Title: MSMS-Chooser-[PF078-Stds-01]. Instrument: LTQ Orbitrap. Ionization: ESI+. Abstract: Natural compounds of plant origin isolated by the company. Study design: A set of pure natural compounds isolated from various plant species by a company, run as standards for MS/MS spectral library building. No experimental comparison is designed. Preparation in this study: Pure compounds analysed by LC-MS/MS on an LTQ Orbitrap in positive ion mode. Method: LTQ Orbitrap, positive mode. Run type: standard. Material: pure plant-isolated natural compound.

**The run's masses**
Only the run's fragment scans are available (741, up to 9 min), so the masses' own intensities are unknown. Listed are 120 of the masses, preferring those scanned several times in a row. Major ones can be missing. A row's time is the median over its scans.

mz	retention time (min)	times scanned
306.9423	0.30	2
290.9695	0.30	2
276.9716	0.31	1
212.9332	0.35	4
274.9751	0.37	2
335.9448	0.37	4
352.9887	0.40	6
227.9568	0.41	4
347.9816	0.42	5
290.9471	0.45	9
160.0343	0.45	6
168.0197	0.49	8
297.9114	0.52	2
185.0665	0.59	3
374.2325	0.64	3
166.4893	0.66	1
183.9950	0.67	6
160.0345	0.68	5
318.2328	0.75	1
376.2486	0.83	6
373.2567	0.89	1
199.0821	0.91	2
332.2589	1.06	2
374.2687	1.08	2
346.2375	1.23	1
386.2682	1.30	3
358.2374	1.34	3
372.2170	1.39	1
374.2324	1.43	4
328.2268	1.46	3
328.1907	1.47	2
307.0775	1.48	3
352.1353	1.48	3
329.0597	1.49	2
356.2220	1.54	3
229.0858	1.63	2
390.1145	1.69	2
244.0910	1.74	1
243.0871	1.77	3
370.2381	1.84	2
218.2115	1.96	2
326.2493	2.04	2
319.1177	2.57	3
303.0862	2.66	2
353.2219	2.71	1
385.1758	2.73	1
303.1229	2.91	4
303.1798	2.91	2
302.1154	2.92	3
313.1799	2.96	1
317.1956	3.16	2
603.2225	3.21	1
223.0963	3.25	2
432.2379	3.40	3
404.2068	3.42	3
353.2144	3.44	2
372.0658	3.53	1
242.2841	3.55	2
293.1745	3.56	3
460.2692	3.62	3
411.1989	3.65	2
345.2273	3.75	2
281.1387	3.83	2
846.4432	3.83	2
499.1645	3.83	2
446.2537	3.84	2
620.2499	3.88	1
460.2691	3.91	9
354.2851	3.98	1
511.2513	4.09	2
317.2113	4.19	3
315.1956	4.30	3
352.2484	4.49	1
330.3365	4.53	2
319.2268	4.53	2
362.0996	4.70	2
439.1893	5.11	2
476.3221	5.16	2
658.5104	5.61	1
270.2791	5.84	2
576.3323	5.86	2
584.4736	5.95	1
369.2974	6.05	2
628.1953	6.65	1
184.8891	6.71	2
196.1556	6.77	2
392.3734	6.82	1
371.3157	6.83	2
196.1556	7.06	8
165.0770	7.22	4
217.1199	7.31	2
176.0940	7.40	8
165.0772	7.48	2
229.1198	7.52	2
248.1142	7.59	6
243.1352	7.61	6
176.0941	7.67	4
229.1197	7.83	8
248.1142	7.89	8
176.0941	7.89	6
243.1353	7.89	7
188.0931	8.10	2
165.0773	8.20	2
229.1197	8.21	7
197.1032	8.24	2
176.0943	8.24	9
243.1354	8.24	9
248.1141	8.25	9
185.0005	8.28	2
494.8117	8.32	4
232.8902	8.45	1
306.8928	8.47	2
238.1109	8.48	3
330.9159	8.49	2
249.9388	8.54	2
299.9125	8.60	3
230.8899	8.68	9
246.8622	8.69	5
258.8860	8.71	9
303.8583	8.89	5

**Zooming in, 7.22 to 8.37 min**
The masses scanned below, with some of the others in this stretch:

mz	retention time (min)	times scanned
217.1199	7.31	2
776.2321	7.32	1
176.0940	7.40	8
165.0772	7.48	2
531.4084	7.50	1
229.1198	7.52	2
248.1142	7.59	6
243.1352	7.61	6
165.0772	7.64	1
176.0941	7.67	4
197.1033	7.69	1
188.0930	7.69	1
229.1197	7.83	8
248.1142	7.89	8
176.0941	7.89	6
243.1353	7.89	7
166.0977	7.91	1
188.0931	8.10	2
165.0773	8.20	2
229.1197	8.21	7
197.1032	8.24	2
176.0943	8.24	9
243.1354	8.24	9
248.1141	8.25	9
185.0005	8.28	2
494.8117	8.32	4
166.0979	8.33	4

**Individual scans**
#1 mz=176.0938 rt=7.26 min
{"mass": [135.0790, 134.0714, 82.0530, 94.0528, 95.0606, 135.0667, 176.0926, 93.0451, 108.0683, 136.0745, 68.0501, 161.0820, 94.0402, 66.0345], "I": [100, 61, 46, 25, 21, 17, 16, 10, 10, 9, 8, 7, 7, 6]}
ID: The ion is C8H10N5+. (p = 0.99).
Peak assignments: 176.0926: precursor | 135.0790: C7H9N3+• | 135.0667: C6H7N4+ (loss of C2H3N) | 134.0714: C7H8N3+ (loss of CH2N2) | 108.0683: C6H8N2+• | 95.0606: C5H7N2+ (loss of C3H3N3) | 94.0528: C5H6N2+• | 94.0402: C4H4N3+ (loss of C4H6N2) | 93.0451: C5H5N2+ (loss of C3H5N3) | 68.0501: C4H6N+ | 66.0345: C4H4N+

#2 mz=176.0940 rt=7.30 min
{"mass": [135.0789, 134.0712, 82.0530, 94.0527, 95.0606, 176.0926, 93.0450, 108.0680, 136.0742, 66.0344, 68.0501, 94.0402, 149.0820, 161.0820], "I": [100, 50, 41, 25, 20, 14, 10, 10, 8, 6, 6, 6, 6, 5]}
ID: The ion is C8H10N5+. (p = 0.99).
Peak assignments: 176.0926: precursor | 149.0820: C7H9N4+ (loss of HCN) | 135.0789: C7H9N3+• | 134.0712: C7H8N3+ (loss of CH2N2) | 95.0606: C5H7N2+ (loss of C3H3N3) | 94.0527: C5H6N2+• | 94.0402: C4H4N3+ (loss of C4H6N2) | 93.0450: C5H5N2+ (loss of C3H5N3) | 68.0501: C4H6N+ | 66.0344: C4H4N+

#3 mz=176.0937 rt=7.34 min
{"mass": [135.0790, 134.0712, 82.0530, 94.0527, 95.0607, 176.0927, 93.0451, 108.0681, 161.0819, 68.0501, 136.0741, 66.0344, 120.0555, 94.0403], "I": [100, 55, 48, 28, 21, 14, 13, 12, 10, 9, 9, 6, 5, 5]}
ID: The ion is C8H10N5+. (p = 0.99).
Peak assignments: 176.0927: precursor | 135.0790: C7H9N3+• | 134.0712: C7H8N3+ (loss of CH2N2) | 120.0555: C6H6N3+ (loss of C2H4N2) | 108.0681: C6H8N2+• | 95.0607: C5H7N2+ (loss of C3H3N3) | 94.0527: C5H6N2+• | 94.0403: C4H4N3+ (loss of C4H6N2) | 93.0451: C5H5N2+ (loss of C3H5N3) | 68.0501: C4H6N+ | 66.0344: C4H4N+

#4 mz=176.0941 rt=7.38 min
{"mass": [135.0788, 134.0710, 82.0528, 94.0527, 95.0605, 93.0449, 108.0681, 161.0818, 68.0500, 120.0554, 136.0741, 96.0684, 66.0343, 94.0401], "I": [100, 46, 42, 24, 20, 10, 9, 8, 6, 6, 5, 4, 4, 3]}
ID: The ion is C8H10N5+. (p = 0.99).
Peak assignments: 135.0788: C7H9N3+• | 134.0710: C7H8N3+ (loss of CH2N2) | 120.0554: C6H6N3+ (loss of C2H4N2) | 95.0605: C5H7N2+ (loss of C3H3N3) | 94.0527: C5H6N2+• | 93.0449: C5H5N2+ (loss of C3H5N3) | 68.0500: C4H6N+

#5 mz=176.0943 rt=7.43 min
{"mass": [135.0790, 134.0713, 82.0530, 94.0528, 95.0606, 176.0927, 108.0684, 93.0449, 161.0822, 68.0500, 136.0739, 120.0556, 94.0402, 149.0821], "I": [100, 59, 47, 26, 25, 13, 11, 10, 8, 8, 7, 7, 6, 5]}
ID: The ion is C8H10N5+. (p = 0.99).
Peak assignments: 176.0927: precursor | 149.0821: C7H9N4+ (loss of HCN) | 135.0790: C7H9N3+• | 134.0713: C7H8N3+ (loss of CH2N2) | 120.0556: C6H6N3+ (loss of C2H4N2) | 108.0684: C6H8N2+• | 95.0606: C5H7N2+ (loss of C3H3N3) | 94.0528: C5H6N2+• | 94.0402: C4H4N3+ (loss of C4H6N2) | 93.0449: C5H5N2+ (loss of C3H5N3) | 68.0500: C4H6N+

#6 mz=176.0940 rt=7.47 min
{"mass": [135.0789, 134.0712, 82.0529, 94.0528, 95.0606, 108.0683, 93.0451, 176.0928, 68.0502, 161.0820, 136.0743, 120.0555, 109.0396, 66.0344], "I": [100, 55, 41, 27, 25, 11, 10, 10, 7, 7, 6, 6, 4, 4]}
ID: The ion is C8H10N5+. (p = 0.99).
Peak assignments: 176.0928: precursor | 135.0789: C7H9N3+• | 134.0712: C7H8N3+ (loss of CH2N2) | 120.0555: C6H6N3+ (loss of C2H4N2) | 108.0683: C6H8N2+• | 95.0606: C5H7N2+ (loss of C3H3N3) | 94.0528: C5H6N2+• | 93.0451: C5H5N2+ (loss of C3H5N3) | 68.0502: C4H6N+ | 66.0344: C4H4N+

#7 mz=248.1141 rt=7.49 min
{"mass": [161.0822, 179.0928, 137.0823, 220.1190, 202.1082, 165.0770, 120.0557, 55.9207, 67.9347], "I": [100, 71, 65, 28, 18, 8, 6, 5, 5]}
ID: Ion formula probably C11H14N5O2+. (p = 0.61).
Peak assignments: 220.1190: C10H14N5O+ (loss of CO) | 202.1082: C10H12N5+ (loss of CH2O2) | 179.0928: C8H11N4O+ (loss of C3H3NO) | 165.0770: C7H9N4O+ (loss of C4H5NO) | 161.0822: C8H9N4+ (loss of C3H5NO2) | 137.0823: C6H9N4+ | 120.0557: C6H6N3+

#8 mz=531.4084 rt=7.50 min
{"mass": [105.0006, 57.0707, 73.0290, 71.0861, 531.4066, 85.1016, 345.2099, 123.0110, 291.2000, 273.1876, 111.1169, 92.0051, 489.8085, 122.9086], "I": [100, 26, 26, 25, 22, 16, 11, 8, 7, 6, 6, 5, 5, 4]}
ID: [M+H]+ of C30H58O5S; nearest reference CCCCCCCCCCCCOC(=O)CCSCCC(=O)OCCCCCCC(O)CCCCC, or a close isomer. The spectrum does not place double bonds or branches.
Peak assignments: 531.4066: precursor | 345.2099: C18H33O4S+ | 291.2000: C15H31O3S+ | 273.1876: C15H29O2S+ | 123.0110: C3H7O3S+ | 111.1169: C8H15+ | 105.0006: C3H5O2S+ | 85.1016: C6H13+ | 73.0290: C3H5O2+ | 71.0861: C5H11+

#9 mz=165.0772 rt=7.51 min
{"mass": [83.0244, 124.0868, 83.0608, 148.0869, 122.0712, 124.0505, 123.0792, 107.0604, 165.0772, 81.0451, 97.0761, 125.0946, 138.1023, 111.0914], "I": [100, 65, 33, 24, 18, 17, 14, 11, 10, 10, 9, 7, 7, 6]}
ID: Ion formula probably C7H9N4O+. (p = 0.79).
Peak assignments: 165.0772: precursor | 124.0505: C5H6N3O+ (loss of C2H3N) | 123.0792: C6H9N3+• | 122.0712: C6H8N3+ (loss of HNCO) | 107.0604: C6H7N2+ (loss of CH2N2O) | 97.0761: C5H9N2+ (loss of C2N2O) | 83.0608: C4H7N2+ (loss of C3H2N2O) | 83.0244: C3H3N2O+ (loss of C4H6N2) | 81.0451: C4H5N2+ (loss of C3H4N2O)

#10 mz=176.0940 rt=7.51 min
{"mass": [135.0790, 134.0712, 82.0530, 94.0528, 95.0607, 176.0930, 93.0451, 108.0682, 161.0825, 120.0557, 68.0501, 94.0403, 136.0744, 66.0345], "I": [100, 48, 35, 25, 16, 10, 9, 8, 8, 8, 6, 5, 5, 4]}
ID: The ion is C8H10N5+. (p = 0.99).
Peak assignments: 176.0930: precursor | 135.0790: C7H9N3+• | 134.0712: C7H8N3+ (loss of CH2N2) | 120.0557: C6H6N3+ (loss of C2H4N2) | 95.0607: C5H7N2+ (loss of C3H3N3) | 94.0528: C5H6N2+• | 94.0403: C4H4N3+ (loss of C4H6N2) | 93.0451: C5H5N2+ (loss of C3H5N3) | 68.0501: C4H6N+

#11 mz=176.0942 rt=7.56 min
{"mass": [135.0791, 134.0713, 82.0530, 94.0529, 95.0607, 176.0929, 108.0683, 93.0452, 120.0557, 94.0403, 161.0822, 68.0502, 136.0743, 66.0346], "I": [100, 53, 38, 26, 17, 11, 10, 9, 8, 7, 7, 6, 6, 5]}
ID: The ion is C8H10N5+. (p = 0.99).
Peak assignments: 176.0929: precursor | 135.0791: C7H9N3+• | 134.0713: C7H8N3+ (loss of CH2N2) | 120.0557: C6H6N3+ (loss of C2H4N2) | 95.0607: C5H7N2+ (loss of C3H3N3) | 94.0529: C5H6N2+• | 94.0403: C4H4N3+ (loss of C4H6N2) | 93.0452: C5H5N2+ (loss of C3H5N3) | 68.0502: C4H6N+ | 66.0346: C4H4N+

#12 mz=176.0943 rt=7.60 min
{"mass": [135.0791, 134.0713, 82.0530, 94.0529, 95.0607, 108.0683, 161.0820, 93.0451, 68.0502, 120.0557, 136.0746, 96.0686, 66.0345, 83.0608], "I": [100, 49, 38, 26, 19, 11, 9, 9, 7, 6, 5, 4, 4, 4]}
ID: The ion is C8H10N5+. (p = 0.99).
Peak assignments: 135.0791: C7H9N3+• | 134.0713: C7H8N3+ (loss of CH2N2) | 120.0557: C6H6N3+ (loss of C2H4N2) | 108.0683: C6H8N2+• | 95.0607: C5H7N2+ (loss of C3H3N3) | 94.0529: C5H6N2+• | 93.0451: C5H5N2+ (loss of C3H5N3) | 68.0502: C4H6N+

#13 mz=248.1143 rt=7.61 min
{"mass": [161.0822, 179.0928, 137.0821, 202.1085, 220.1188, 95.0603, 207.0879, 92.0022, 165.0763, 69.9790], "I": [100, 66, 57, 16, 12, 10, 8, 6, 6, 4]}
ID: Ion formula probably C11H14N5O2+. (p = 0.61).
Peak assignments: 220.1188: C10H14N5O+ (loss of CO) | 207.0879: C9H11N4O2+ (loss of C2H3N) | 202.1085: C10H12N5+ (loss of CH2O2) | 179.0928: C8H11N4O+ (loss of C3H3NO) | 165.0763: C7H9N4O+ (loss of C4H5NO) | 161.0822: C8H9N4+ (loss of C3H5NO2) | 137.0821: C6H9N4+ | 95.0603: C5H7N2+

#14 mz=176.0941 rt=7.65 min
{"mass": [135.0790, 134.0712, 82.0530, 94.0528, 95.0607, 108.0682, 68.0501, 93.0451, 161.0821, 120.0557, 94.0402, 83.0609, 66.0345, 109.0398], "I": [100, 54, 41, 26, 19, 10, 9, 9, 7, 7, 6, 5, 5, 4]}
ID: The ion is C8H10N5+. (p = 0.99).
Peak assignments: 135.0790: C7H9N3+• | 134.0712: C7H8N3+ (loss of CH2N2) | 120.0557: C6H6N3+ (loss of C2H4N2) | 95.0607: C5H7N2+ (loss of C3H3N3) | 94.0528: C5H6N2+• | 94.0402: C4H4N3+ (loss of C4H6N2) | 93.0451: C5H5N2+ (loss of C3H5N3) | 83.0609: C4H7N2+ (loss of C4H3N3) | 68.0501: C4H6N+ | 66.0345: C4H4N+

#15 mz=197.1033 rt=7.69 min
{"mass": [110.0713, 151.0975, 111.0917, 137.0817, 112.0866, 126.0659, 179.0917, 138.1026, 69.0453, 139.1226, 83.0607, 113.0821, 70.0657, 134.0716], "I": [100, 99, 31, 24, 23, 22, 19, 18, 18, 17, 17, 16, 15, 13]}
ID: The ion is C8H13N4O2+. (p = 0.96).
Peak assignments: 179.0917: C8H11N4O+ (loss of H2O) | 151.0975: C7H11N4+ (loss of CH2O2) | 138.1026: C7H12N3+ (loss of CHNO2) | 137.0817: C6H9N4+ (loss of C2H4O2) | 134.0716: C7H8N3+ (loss of CH5NO2) | 126.0659: C5H8N3O+ (loss of C3H5NO) | 113.0821: C4H9N4+ (loss of C4H4O2) | 112.0866: C5H10N3+ (loss of C3H3NO2) | 111.0917: C6H11N2+ (loss of C2H2N2O2) | 110.0713: C5H8N3+ (loss of C3H5NO2) | 83.0607: C4H7N2+ | 70.0657: C4H8N+ | 69.0453: C3H5N2+

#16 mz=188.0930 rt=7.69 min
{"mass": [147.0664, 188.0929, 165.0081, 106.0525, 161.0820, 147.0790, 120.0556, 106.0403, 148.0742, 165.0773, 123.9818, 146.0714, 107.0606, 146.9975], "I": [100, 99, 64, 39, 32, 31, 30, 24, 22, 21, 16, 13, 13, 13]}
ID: The ion is C9H10N5+. (p = 0.98).
Peak assignments: 188.0929: precursor | 161.0820: C8H9N4+ (loss of HCN) | 148.0742: C7H8N4+• | 147.0790: C8H9N3+• | 147.0664: C7H7N4+ (loss of C2H3N) | 146.0714: C8H8N3+ (loss of CH2N2) | 120.0556: C6H6N3+ (loss of C3H4N2) | 107.0606: C6H7N2+ (loss of C3H3N3) | 106.0525: C6H6N2+• | 106.0403: C5H4N3+ (loss of C4H6N2)

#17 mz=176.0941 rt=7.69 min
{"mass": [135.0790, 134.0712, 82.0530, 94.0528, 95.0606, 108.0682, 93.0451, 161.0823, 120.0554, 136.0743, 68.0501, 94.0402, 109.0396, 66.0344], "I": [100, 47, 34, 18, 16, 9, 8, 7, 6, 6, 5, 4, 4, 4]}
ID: The ion is C8H10N5+. (p = 0.99).
Peak assignments: 135.0790: C7H9N3+• | 134.0712: C7H8N3+ (loss of CH2N2) | 120.0554: C6H6N3+ (loss of C2H4N2) | 95.0606: C5H7N2+ (loss of C3H3N3) | 94.0528: C5H6N2+• | 94.0402: C4H4N3+ (loss of C4H6N2) | 93.0451: C5H5N2+ (loss of C3H5N3) | 68.0501: C4H6N+

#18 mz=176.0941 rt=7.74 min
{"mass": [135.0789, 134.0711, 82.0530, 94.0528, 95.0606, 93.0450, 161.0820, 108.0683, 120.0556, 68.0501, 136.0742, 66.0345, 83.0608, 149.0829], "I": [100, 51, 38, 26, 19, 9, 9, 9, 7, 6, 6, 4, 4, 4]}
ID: The ion is C8H10N5+. (p = 0.99).
Peak assignments: 135.0789: C7H9N3+• | 134.0711: C7H8N3+ (loss of CH2N2) | 120.0556: C6H6N3+ (loss of C2H4N2) | 95.0606: C5H7N2+ (loss of C3H3N3) | 94.0528: C5H6N2+• | 93.0450: C5H5N2+ (loss of C3H5N3) | 68.0501: C4H6N+ | 66.0345: C4H4N+

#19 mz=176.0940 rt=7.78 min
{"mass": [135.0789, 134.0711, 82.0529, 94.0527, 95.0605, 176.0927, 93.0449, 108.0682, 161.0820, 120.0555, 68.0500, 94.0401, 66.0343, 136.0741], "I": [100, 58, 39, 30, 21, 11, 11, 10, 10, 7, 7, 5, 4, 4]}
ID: The ion is C8H10N5+. (p = 0.99).
Peak assignments: 176.0927: precursor | 135.0789: C7H9N3+• | 134.0711: C7H8N3+ (loss of CH2N2) | 120.0555: C6H6N3+ (loss of C2H4N2) | 108.0682: C6H8N2+• | 95.0605: C5H7N2+ (loss of C3H3N3) | 94.0527: C5H6N2+• | 94.0401: C4H4N3+ (loss of C4H6N2) | 93.0449: C5H5N2+ (loss of C3H5N3) | 68.0500: C4H6N+ | 66.0343: C4H4N+

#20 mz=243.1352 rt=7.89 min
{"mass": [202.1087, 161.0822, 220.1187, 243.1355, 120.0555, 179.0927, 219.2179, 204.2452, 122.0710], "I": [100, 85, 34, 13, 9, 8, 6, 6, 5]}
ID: Ion formula probably C12H15N6+. This scan alone may not settle the call. (p = 0.89).
Peak assignments: 243.1355: precursor | 202.1087: C10H12N5+ (loss of C2H3N) | 161.0822: C8H9N4+ (loss of C4H6N2) | 122.0710: C6H8N3+ | 120.0555: C6H6N3+

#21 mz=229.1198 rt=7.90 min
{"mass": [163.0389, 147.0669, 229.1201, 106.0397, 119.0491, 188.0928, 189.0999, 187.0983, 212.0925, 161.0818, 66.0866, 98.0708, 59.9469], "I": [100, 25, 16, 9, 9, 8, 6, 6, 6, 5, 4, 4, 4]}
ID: Ion formula probably C11H13N6+. Much of the strong signal is not assigned to this ion.

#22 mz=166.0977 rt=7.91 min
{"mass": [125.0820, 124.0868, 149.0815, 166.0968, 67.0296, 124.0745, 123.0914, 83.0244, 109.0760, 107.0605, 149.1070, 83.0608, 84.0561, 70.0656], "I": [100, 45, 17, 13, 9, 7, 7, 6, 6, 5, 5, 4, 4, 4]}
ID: Ion formula probably C8H12N3O+. The call may need more than this one scan. Much of the strong signal is not assigned to this ion.

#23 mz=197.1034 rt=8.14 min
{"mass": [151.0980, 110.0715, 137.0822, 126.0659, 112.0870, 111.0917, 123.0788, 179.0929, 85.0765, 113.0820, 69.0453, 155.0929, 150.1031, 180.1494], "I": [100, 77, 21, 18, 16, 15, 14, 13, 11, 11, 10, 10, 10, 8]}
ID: The ion is C8H13N4O2+. (p = 0.99).
Peak assignments: 179.0929: C8H11N4O+ (loss of H2O) | 155.0929: C6H11N4O+ (loss of C2H2O) | 151.0980: C7H11N4+ (loss of CH2O2) | 137.0822: C6H9N4+ (loss of C2H4O2) | 126.0659: C5H8N3O+ (loss of C3H5NO) | 123.0788: C6H9N3+• | 113.0820: C4H9N4+ (loss of C4H4O2) | 112.0870: C5H10N3+ (loss of C3H3NO2) | 111.0917: C6H11N2+ (loss of C2H2N2O2) | 110.0715: C5H8N3+ (loss of C3H5NO2) | 85.0765: C4H9N2+ | 69.0453: C3H5N2+

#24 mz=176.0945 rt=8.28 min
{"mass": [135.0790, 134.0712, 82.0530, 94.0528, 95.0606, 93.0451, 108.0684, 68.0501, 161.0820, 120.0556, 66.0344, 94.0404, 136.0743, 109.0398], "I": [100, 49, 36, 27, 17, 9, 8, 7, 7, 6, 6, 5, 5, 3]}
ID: The ion is C8H10N5+. (p = 0.99).
Peak assignments: 135.0790: C7H9N3+• | 134.0712: C7H8N3+ (loss of CH2N2) | 120.0556: C6H6N3+ (loss of C2H4N2) | 95.0606: C5H7N2+ (loss of C3H3N3) | 94.0528: C5H6N2+• | 94.0404: C4H4N3+ (loss of C4H6N2) | 93.0451: C5H5N2+ (loss of C3H5N3) | 68.0501: C4H6N+ | 66.0344: C4H4N+

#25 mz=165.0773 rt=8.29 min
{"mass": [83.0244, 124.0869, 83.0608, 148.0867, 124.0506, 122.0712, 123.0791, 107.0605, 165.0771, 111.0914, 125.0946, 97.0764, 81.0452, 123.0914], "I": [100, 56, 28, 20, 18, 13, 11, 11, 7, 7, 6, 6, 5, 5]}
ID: Ion formula probably C7H9N4O+. (p = 0.79).
Peak assignments: 165.0771: precursor | 124.0506: C5H6N3O+ (loss of C2H3N) | 123.0791: C6H9N3+• | 122.0712: C6H8N3+ (loss of HNCO) | 107.0605: C6H7N2+ (loss of CH2N2O) | 97.0764: C5H9N2+ (loss of C2N2O) | 83.0608: C4H7N2+ (loss of C3H2N2O) | 83.0244: C3H3N2O+ (loss of C4H6N2) | 81.0452: C4H5N2+ (loss of C3H4N2O)

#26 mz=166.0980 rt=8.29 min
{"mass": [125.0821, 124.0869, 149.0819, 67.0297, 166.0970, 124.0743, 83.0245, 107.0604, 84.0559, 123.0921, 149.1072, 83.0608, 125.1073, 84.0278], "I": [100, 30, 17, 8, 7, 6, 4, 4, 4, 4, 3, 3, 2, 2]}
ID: Neutral losses: C2H2O to 124.0869. Fragments with one fitting formula: 67.0297 C3H3N2+.

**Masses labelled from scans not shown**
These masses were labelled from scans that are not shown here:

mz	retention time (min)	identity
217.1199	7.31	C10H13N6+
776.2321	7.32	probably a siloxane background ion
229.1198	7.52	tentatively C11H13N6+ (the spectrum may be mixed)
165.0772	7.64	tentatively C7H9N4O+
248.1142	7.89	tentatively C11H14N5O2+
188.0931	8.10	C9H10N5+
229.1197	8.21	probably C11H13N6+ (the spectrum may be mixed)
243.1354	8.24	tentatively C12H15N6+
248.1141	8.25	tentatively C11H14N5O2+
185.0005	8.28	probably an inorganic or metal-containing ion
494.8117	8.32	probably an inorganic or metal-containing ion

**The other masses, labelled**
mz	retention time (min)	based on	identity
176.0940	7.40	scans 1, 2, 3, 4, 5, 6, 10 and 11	C8H10N5+
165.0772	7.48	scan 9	tentatively C7H9N4O+
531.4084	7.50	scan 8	tentatively CCCCCCCCCCCCOC(=O)CCSCCC(=O)OCCCCCCC(O)CCCCC or an isomer, C30H58O5S [M+H]+, usually a lab contaminant
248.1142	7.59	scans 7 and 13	tentatively C11H14N5O2+
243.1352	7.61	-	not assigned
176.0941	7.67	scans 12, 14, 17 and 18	C8H10N5+
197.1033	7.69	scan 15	C8H13N4O2+
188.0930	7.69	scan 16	C9H10N5+
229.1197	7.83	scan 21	tentatively C11H13N6+ (the spectrum may be mixed)
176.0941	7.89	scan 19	C8H10N5+
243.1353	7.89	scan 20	tentatively C12H15N6+
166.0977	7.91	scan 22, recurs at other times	tentatively C8H12N3O+ (the spectrum may be mixed) (perhaps background, or a peak's tail)
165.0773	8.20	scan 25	tentatively C7H9N4O+
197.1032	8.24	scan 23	C8H13N4O2+
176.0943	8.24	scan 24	C8H10N5+
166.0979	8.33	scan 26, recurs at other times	not assigned (perhaps background, or a peak's tail)